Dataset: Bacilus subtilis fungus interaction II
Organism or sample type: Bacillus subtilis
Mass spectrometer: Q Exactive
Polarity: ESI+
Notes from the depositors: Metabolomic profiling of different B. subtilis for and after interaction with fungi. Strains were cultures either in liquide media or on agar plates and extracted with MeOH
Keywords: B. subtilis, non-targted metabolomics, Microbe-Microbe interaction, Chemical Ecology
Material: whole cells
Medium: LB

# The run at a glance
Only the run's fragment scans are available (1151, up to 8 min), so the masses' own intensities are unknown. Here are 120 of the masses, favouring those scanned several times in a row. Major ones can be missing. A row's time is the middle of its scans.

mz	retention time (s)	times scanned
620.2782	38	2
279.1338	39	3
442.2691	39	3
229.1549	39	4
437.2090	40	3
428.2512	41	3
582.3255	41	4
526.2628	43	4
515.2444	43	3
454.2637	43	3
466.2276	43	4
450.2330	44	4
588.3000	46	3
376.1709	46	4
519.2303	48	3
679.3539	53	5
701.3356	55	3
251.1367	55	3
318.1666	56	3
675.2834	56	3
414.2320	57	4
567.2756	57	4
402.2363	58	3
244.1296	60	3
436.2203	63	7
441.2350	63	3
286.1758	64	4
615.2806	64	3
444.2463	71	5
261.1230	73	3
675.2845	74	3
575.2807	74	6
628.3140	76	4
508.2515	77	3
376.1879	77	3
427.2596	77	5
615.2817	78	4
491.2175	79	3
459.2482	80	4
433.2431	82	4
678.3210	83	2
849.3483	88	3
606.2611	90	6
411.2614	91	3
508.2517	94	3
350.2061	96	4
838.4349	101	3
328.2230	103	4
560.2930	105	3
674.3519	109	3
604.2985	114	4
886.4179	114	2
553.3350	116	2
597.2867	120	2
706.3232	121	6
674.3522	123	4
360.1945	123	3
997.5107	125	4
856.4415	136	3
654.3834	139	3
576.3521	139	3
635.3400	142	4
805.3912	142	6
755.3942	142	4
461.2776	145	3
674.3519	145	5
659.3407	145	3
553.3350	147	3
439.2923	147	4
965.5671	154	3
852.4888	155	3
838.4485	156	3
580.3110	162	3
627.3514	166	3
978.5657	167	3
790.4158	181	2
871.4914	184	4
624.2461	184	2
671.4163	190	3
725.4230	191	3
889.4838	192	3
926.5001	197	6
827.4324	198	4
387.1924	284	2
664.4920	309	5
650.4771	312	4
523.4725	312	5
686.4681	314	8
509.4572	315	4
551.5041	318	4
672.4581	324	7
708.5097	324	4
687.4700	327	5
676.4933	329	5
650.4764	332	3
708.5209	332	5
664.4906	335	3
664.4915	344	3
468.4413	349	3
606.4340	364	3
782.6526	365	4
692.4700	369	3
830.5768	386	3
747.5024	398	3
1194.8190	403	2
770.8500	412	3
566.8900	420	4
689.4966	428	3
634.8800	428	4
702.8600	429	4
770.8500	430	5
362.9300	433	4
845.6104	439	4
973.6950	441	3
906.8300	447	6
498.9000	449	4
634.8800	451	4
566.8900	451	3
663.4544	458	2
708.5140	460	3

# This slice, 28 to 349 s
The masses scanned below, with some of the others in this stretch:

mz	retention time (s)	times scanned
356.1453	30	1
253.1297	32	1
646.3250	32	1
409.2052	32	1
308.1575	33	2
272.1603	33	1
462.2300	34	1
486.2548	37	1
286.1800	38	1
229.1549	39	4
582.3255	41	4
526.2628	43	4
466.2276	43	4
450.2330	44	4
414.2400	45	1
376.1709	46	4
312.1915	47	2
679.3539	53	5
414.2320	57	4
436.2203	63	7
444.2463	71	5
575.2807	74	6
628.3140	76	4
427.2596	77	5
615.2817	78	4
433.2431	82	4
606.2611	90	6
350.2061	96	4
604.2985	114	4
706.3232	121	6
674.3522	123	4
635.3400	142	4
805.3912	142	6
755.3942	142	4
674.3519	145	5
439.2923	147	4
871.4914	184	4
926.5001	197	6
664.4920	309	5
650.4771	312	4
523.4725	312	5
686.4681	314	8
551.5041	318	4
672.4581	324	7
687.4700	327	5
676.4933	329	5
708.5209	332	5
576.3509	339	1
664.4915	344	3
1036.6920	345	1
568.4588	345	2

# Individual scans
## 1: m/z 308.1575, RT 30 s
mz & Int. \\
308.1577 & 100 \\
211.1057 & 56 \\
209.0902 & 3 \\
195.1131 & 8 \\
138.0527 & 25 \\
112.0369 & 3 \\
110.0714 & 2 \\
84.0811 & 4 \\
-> Ion C13H23N3NaO4+, likely [M+Na]+ of C13H23N3O4; structure open. Estimated probability 0.79.
Chance of each structure for C13H23N3O4 [M+Na]+:
- Ala-Val-Pro, CC(N)C(=O)NC(C(=O)N1CCCC1C(=O)O)C(C)C: 49%
- not listed: 51%
Fragment ions:
- 308.1577 C13H23N3NaO4+ precursor
- 211.1057 C8H16N2NaO3+
- 209.0902 C8H14N2NaO3+
- 195.1131 C10H15N2O2+
- 138.0527 C5H9NNaO2+
- 112.0369 C3H7NNaO2+
- 84.0811 C5H10N+

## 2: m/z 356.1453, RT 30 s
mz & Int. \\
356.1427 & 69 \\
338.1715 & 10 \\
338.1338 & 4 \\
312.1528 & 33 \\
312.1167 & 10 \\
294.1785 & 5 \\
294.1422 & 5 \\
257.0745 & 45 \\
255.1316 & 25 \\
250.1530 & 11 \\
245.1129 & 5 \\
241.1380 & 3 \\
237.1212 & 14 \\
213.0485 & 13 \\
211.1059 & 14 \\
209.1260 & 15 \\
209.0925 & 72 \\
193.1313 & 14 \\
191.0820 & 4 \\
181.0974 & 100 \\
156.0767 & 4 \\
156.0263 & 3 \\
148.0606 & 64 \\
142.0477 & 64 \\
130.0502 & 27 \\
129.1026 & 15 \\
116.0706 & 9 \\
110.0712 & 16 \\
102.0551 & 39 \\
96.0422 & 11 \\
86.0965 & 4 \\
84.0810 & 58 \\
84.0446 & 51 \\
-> Ion C15H22N3O7+, likely [M+H]+ of C15H21N3O7; structure open. Estimated probability 0.85.
Fragment ions:
- 356.1427 C15H22N3O7+ precursor
- 338.1338 C15H20N3O6+
- 245.1129 C10H17N2O5+
- 209.0925 C10H13N2O3+
- 181.0974 C9H13N2O2+
- 148.0606 C5H10NO4+
- 130.0502 C5H8NO3+
- 129.1026 C6H13N2O+
- 116.0706 C5H10NO2+
- 110.0712 C5H8N3+
- 102.0551 C4H8NO2+
- 86.0965 C5H12N+
- 84.0810 C5H10N+
- 84.0446 C4H6NO+

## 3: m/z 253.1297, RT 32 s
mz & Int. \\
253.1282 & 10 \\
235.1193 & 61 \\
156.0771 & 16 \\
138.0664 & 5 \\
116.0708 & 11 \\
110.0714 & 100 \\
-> Tentatively Histidylproline, NC(Cc1c[nH]cn1)C(=O)N1CCCC1C(=O)O or a related isomer (C11H16N4O3, [M+H]+). Estimated probability 0.54. Likely class: Carboxylic acids and derivatives.
Fragment ions:
- 253.1282 C11H17N4O3+ precursor
- 235.1193 C11H15N4O2+
- 156.0771 C6H10N3O2+
- 138.0664 C6H8N3O+
- 116.0708 C5H10NO2+
- 110.0714 C5H8N3+

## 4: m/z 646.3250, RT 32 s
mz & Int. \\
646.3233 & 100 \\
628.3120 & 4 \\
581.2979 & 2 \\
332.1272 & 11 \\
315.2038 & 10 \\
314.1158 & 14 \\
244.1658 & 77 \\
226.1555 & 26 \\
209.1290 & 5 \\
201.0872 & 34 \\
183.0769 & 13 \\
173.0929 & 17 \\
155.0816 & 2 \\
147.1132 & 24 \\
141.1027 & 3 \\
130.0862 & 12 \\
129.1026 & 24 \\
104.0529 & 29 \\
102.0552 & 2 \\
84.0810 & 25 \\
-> Likely CSCCC(NC(=O)C(C)NC(=O)C(N)CCC(=O)O)C(=O)NC(C)C(=O)N1CCCC1C(=O)NC(CCCCN)C(=O)O or a close isomer (C27H47N7O9S, [M+H]+). Estimated probability 0.74. Likely class: Polypeptides.
Fragment ions:
- 646.3233 C27H48N7O9S+ precursor
- 628.3120 C27H46N7O8S+
- 315.2038 C14H27N4O4+
- 244.1658 C11H22N3O3+
- 226.1555 C11H20N3O2+
- 209.1290 C11H17N2O2+
- 201.0872 C8H13N2O4+
- 183.0769 C8H11N2O3+
- 173.0929 C7H13N2O3+
- 147.1132 C6H15N2O2+
- 130.0862 C6H12NO2+
- 129.1026 C6H13N2O+
- 104.0529 C4H10NS+
- 84.0810 C5H10N+

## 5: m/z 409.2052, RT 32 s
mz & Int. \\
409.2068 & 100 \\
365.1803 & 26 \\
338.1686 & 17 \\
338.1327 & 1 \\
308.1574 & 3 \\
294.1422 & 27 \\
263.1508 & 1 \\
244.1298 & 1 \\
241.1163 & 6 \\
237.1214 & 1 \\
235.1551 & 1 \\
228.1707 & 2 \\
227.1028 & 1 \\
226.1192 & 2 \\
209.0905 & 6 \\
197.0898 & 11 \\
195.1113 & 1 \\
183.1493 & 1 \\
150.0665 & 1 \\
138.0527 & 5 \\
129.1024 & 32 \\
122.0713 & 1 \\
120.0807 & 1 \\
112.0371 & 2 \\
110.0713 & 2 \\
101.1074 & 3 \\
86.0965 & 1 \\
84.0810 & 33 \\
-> Ion C17H30N4NaO6+, likely [M+Na]+ of C17H30N4O6; structure open. Estimated probability 0.85.
Chance of each structure for C17H30N4O6 [M+Na]+:
- CC(NC(=O)C1CCCN1C(=O)C(NC(=O)C(N)C(C)O)C(C)C)C(=O)O (in silico): 12%
- CC(C)C(NC(=O)C(N)C(C)O)C(=O)N1CCCC1C(=O)N(C)CC(=O)O: 6%
- not listed: 82%
Fragment ions:
- 409.2068 C17H30N4NaO6+ precursor
- 365.1803 C15H26N4NaO5+
- 338.1686 C14H25N3NaO5+
- 308.1574 C13H23N3NaO4+
- 294.1422 C12H21N3NaO4+
- 241.1163 C9H18N2NaO4+
- 237.1214 C10H18N2NaO3+
- 228.1707 C11H22N3O2+
- 226.1192 C10H16N3O3+
- 209.0905 C8H14N2NaO3+
- 197.0898 C7H14N2NaO3+
- 183.1493 C10H19N2O+
- 138.0527 C5H9NNaO2+
- 129.1024 C6H13N2O+
- 112.0371 C3H7NNaO2+
- 110.0713 C5H8N3+
- 101.1074 C5H13N2+
- 84.0810 C5H10N+

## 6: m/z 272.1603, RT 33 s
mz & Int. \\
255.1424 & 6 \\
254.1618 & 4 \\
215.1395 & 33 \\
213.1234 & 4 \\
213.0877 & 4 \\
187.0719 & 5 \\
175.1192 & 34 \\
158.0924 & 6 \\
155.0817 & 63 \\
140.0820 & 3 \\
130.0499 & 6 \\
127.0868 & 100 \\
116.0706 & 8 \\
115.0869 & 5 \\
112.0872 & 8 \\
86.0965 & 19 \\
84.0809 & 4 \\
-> Small ions: 158.0924 C6H12N3O2+, 155.0817 C7H11N2O2+, 130.0499 C5H8NO3+, 116.0706 C5H10NO2+, 86.0965 C5H12N+.

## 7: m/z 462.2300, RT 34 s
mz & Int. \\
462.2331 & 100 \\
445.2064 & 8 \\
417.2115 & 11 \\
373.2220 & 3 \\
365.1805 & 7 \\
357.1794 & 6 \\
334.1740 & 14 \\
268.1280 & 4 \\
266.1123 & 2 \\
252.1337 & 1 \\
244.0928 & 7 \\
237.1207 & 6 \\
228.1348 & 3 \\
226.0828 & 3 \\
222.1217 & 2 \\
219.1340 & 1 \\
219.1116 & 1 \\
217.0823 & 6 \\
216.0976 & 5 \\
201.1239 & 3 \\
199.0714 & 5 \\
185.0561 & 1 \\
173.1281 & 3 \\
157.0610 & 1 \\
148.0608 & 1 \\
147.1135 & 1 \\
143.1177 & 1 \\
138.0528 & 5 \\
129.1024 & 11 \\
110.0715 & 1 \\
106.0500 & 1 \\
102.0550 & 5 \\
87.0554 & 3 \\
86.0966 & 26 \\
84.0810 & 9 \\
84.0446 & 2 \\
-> Small ions: 129.1024 C6H13N2O+, 106.0500 C3H8NO3+, 102.0550 C4H8NO2+, 87.0554 C3H7N2O+, 86.0966 C5H12N+, 84.0810 C5H10N+, 84.0446 C4H6NO+.

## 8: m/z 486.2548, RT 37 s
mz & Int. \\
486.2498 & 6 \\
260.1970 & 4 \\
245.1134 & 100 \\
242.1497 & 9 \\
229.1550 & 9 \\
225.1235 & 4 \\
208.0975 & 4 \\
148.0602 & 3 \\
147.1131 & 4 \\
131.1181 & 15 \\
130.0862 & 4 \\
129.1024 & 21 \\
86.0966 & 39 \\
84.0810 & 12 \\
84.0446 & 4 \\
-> Ion formula probably C21H36N5O8+. Estimated probability 0.82.
Fragment ions:
- 245.1134 C10H17N2O5+
- 242.1497 C11H20N3O3+
- 229.1550 C11H21N2O3+
- 147.1131 C6H15N2O2+
- 131.1181 C6H15N2O+
- 130.0862 C6H12NO2+
- 129.1024 C6H13N2O+
- 86.0966 C5H12N+
- 84.0810 C5H10N+

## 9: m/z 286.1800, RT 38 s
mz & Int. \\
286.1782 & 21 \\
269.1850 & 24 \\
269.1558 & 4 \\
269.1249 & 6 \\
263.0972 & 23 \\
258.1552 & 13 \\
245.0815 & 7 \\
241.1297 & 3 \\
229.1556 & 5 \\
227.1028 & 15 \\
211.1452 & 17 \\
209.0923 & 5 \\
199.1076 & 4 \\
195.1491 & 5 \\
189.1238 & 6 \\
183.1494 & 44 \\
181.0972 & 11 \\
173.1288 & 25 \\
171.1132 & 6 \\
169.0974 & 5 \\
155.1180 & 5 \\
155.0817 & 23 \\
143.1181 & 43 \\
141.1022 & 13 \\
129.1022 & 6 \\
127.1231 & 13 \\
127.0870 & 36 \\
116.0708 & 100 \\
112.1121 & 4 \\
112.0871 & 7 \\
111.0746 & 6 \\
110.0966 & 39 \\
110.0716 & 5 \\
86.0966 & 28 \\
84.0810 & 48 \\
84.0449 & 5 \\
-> Small ions: 127.1231 C7H15N2+, 116.0708 C5H10NO2+, 110.0966 C7H12N+, 86.0966 C5H12N+, 84.0810 C5H10N+.

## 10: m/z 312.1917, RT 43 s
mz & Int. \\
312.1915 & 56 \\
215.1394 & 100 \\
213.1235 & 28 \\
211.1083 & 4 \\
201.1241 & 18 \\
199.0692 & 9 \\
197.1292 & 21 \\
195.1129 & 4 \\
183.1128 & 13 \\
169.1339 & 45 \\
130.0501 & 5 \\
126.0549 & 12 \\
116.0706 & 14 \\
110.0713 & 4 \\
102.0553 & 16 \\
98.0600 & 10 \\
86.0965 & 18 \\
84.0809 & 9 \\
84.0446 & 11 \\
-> Tentatively Val-pro-pro, CC(C)C(N)C(=O)N1CCCC1C(=O)N1CCCC1C(=O)O or a related isomer (C15H25N3O4, [M+H]+). Estimated probability 0.54.
Chance of each structure for C15H25N3O4 [M+H]+:
- Val-pro-pro, CC(C)C(N)C(=O)N1CCCC1C(=O)N1CCCC1C(=O)O: 36%
- not listed: 64%
Fragment ions:
- 312.1915 C15H26N3O4+ precursor
- 215.1394 C10H19N2O3+
- 213.1235 C10H17N2O3+
- 211.1083 C10H15N2O3+
- 201.1241 C9H17N2O3+
- 197.1292 C10H17N2O2+
- 183.1128 C9H15N2O2+
- 169.1339 C9H17N2O+
- 130.0501 C5H8NO3+
- 126.0549 C6H8NO2+
- 116.0706 C5H10NO2+
- 102.0553 C4H8NO2+
- 98.0600 C5H8NO+
- 86.0965 C5H12N+
- 84.0809 C5H10N+
- 84.0446 C4H6NO+

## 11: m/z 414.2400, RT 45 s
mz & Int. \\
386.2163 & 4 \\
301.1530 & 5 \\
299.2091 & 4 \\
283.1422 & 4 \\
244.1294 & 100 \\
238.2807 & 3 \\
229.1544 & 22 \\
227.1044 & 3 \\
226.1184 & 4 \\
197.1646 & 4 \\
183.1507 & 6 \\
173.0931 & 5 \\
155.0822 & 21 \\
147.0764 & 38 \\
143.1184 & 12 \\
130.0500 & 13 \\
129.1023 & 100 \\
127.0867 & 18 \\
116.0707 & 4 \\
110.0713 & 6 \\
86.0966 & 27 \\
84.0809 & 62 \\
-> Small ions: 147.0764 C5H11N2O3+, 143.1184 C7H15N2O+, 130.0500 C5H8NO3+, 110.0713 C5H8N3+, 86.0966 C5H12N+, 84.0809 C5H10N+. Ranked ion formulas (unconfirmed): C23H32N3O4+ 0.32.

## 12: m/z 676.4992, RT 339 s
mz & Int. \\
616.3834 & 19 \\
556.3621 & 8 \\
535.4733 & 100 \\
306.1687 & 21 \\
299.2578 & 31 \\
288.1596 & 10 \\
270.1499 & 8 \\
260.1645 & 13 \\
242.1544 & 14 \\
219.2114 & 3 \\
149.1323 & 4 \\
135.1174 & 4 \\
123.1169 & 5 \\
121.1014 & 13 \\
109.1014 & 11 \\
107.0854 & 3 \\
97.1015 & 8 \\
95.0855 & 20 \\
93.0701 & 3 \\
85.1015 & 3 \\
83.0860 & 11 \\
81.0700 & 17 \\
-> Ion formula probably C35H67N5NaO6+. This ion alone may not settle the call. Estimated probability 0.79.
Fragment ions:
- 299.2578 C18H35O3+
- 288.1596 C17H22NO3+
- 270.1499 C17H20NO2+
- 260.1645 C16H22NO2+
- 242.1544 C16H20NO+
- 149.1323 C11H17+
- 135.1174 C10H15+
- 123.1169 C9H15+
- 121.1014 C9H13+
- 109.1014 C8H13+
- 97.1015 C7H13+
- 95.0855 C7H11+
- 83.0860 C6H11+
- 81.0700 C6H9+

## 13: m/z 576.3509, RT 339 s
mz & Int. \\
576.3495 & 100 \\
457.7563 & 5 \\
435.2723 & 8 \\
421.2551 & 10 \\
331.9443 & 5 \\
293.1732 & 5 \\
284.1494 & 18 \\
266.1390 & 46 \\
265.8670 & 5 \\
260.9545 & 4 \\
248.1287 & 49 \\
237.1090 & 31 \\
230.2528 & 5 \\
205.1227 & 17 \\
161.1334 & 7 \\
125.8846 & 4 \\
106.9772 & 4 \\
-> Small ions: 161.1334 C12H17+. Ranked ion formulas (unconfirmed): C30H51NNaO8+ 0.34.

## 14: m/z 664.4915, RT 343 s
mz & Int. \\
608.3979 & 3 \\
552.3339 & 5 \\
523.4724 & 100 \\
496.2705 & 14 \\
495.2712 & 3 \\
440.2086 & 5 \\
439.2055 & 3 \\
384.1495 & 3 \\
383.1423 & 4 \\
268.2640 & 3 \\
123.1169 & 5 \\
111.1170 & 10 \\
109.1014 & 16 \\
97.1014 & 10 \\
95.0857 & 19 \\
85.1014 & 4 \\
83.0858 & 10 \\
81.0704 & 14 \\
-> PE 30:0, C35H70NO8P, [M+H]+; phosphatidylethanolamine by its class-specific fragments. Sum composition; the individual chains are not resolved.
Fragment ions:
- 523.4724 C33H63O4+
- 123.1169 C9H15+
- 111.1170 C8H15+
- 109.1014 C8H13+
- 97.1014 C7H13+
- 95.0857 C7H11+
- 83.0858 C6H11+
- 81.0704 C6H9+

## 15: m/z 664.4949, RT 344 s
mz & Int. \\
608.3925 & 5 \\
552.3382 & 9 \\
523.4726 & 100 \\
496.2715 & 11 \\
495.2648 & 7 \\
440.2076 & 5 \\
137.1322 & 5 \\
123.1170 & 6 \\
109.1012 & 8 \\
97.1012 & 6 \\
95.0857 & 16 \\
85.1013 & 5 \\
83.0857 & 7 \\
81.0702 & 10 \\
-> Level 3: PE 30:0 | C35H70NO8P | [M+H]+. Sum composition; the individual chains are not resolved.
Fragment ions:
- 523.4726 C33H63O4+
- 137.1322 C10H17+
- 123.1170 C9H15+
- 109.1012 C8H13+
- 97.1012 C7H13+
- 95.0857 C7H11+
- 85.1013 C6H13+
- 83.0857 C6H11+
- 81.0702 C6H9+

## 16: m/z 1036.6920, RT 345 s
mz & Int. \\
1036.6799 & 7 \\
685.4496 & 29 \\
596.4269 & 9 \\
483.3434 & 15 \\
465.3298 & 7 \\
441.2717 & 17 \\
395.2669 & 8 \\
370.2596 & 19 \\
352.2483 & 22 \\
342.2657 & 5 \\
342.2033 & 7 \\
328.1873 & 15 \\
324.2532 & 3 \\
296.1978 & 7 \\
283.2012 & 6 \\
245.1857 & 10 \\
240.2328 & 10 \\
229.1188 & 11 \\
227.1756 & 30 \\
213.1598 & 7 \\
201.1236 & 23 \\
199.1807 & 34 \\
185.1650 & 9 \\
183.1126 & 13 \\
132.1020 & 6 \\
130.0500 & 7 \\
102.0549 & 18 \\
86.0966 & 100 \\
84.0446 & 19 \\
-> Ion C53H94N7O13+, likely [M+H]+ of C53H93N7O13; structure open. Estimated probability 0.99. Likely class: Peptidomimetics.
Fragment ions:
- 1036.6799 C53H94N7O13+ precursor
- 465.3298 C21H45N4O7+
- 395.2669 C20H35N4O4+
- 296.1978 C15H26N3O3+
- 283.2012 C15H27N2O3+
- 245.1857 C12H25N2O3+
- 240.2328 C15H30NO+
- 227.1756 C12H23N2O2+
- 213.1598 C11H21N2O2+
- 201.1236 C9H17N2O3+
- 199.1807 C11H23N2O+
- 185.1650 C10H21N2O+
- 183.1126 C9H15N2O2+
- 132.1020 C6H14NO2+
- 130.0500 C5H8NO3+
- 102.0549 C4H8NO2+
- 86.0966 C5H12N+
- 84.0446 C4H6NO+

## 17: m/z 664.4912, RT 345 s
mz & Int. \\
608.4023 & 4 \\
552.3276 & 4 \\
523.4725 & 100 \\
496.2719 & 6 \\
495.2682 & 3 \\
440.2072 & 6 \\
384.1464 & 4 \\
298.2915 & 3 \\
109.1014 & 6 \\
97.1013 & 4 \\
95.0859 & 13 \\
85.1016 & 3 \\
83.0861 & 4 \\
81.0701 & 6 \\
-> Level 3: PE 30:0 | C35H70NO8P | [M+H]+. Only the total of carbons and double bonds is known.
Fragment ions:
- 523.4725 C33H63O4+
- 109.1014 C8H13+
- 95.0859 C7H11+
- 81.0701 C6H9+

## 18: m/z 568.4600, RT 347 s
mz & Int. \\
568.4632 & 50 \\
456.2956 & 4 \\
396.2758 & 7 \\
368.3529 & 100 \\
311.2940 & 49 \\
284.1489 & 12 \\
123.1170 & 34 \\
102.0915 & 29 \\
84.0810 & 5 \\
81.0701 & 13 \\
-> Ion C33H62NO6+, likely [M+H]+ of C33H61NO6; structure open. This scan alone may not settle the call. Estimated probability 0.85.
Chance of each structure for C33H61NO6 [M+H]+:
- CCCCCCCCCCCCCCCCCC(=O)OCCN1C(C)(C)CC(OC(=O)CCC(=O)O)CC1(C)C (in silico): 18%
- not listed: 82%
Fragment ions:
- 568.4632 C33H62NO6+ precursor
- 396.2758 C22H38NO5+
- 368.3529 C23H46NO2+
- 311.2940 C20H39O2+
- 284.1489 C14H22NO5+
- 123.1170 C9H15+
- 102.0915 C5H12NO+
- 84.0810 C5H10N+
- 81.0701 C6H9+

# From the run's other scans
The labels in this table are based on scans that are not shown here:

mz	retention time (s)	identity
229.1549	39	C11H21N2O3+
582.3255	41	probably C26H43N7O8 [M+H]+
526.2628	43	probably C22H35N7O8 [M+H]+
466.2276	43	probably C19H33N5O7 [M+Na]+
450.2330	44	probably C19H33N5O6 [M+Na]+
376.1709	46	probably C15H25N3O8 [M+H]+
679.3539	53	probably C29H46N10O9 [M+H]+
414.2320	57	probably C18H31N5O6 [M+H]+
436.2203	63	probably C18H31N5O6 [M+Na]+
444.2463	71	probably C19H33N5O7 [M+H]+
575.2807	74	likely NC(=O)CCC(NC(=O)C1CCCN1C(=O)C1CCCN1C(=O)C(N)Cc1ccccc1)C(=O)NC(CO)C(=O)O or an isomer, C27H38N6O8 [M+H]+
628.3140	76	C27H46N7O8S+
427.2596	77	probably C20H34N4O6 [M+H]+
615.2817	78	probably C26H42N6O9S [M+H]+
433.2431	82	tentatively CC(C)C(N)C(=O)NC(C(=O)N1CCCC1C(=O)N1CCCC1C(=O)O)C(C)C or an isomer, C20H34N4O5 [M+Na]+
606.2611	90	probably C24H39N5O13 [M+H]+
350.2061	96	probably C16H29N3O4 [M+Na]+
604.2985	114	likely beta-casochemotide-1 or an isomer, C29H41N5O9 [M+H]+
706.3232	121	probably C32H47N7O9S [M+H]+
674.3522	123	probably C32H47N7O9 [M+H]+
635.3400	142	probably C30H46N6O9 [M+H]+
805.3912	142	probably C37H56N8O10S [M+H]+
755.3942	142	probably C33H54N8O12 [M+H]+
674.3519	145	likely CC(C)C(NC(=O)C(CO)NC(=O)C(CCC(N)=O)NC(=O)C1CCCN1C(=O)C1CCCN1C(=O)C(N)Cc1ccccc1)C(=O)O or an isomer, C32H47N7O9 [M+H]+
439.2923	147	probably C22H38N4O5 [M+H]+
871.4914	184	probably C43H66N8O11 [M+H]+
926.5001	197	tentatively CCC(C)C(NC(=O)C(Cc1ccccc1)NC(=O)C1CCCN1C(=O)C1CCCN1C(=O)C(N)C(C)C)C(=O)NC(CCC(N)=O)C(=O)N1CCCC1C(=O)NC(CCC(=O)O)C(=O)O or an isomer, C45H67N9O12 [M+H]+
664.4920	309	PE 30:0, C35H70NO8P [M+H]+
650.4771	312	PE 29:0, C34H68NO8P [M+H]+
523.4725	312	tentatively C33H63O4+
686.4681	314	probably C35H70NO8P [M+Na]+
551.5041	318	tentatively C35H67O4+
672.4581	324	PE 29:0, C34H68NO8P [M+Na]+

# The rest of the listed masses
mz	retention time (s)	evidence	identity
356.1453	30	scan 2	probably C15H21N3O7 [M+H]+
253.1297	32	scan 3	tentatively Histidylproline or an isomer, C11H16N4O3 [M+H]+
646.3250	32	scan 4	likely CSCCC(NC(=O)C(C)NC(=O)C(N)CCC(=O)O)C(=O)NC(C)C(=O)N1CCCC1C(=O)NC(CCCCN)C(=O)O or an isomer, C27H47N7O9S [M+H]+
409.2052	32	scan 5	probably C17H30N4O6 [M+Na]+
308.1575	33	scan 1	probably C13H23N3O4 [M+Na]+
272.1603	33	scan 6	unlabelled
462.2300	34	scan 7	unlabelled
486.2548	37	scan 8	tentatively C21H36N5O8+
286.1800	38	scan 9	unlabelled
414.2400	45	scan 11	unlabelled
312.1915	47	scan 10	tentatively Val-pro-pro or an isomer, C15H25N3O4 [M+H]+
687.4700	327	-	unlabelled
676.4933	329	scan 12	tentatively C35H67N5NaO6+
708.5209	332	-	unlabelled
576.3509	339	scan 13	unlabelled
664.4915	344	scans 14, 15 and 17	PE 30:0, C35H70NO8P [M+H]+
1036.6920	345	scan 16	probably C53H93N7O13 [M+H]+
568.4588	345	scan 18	probably C33H61NO6 [M+H]+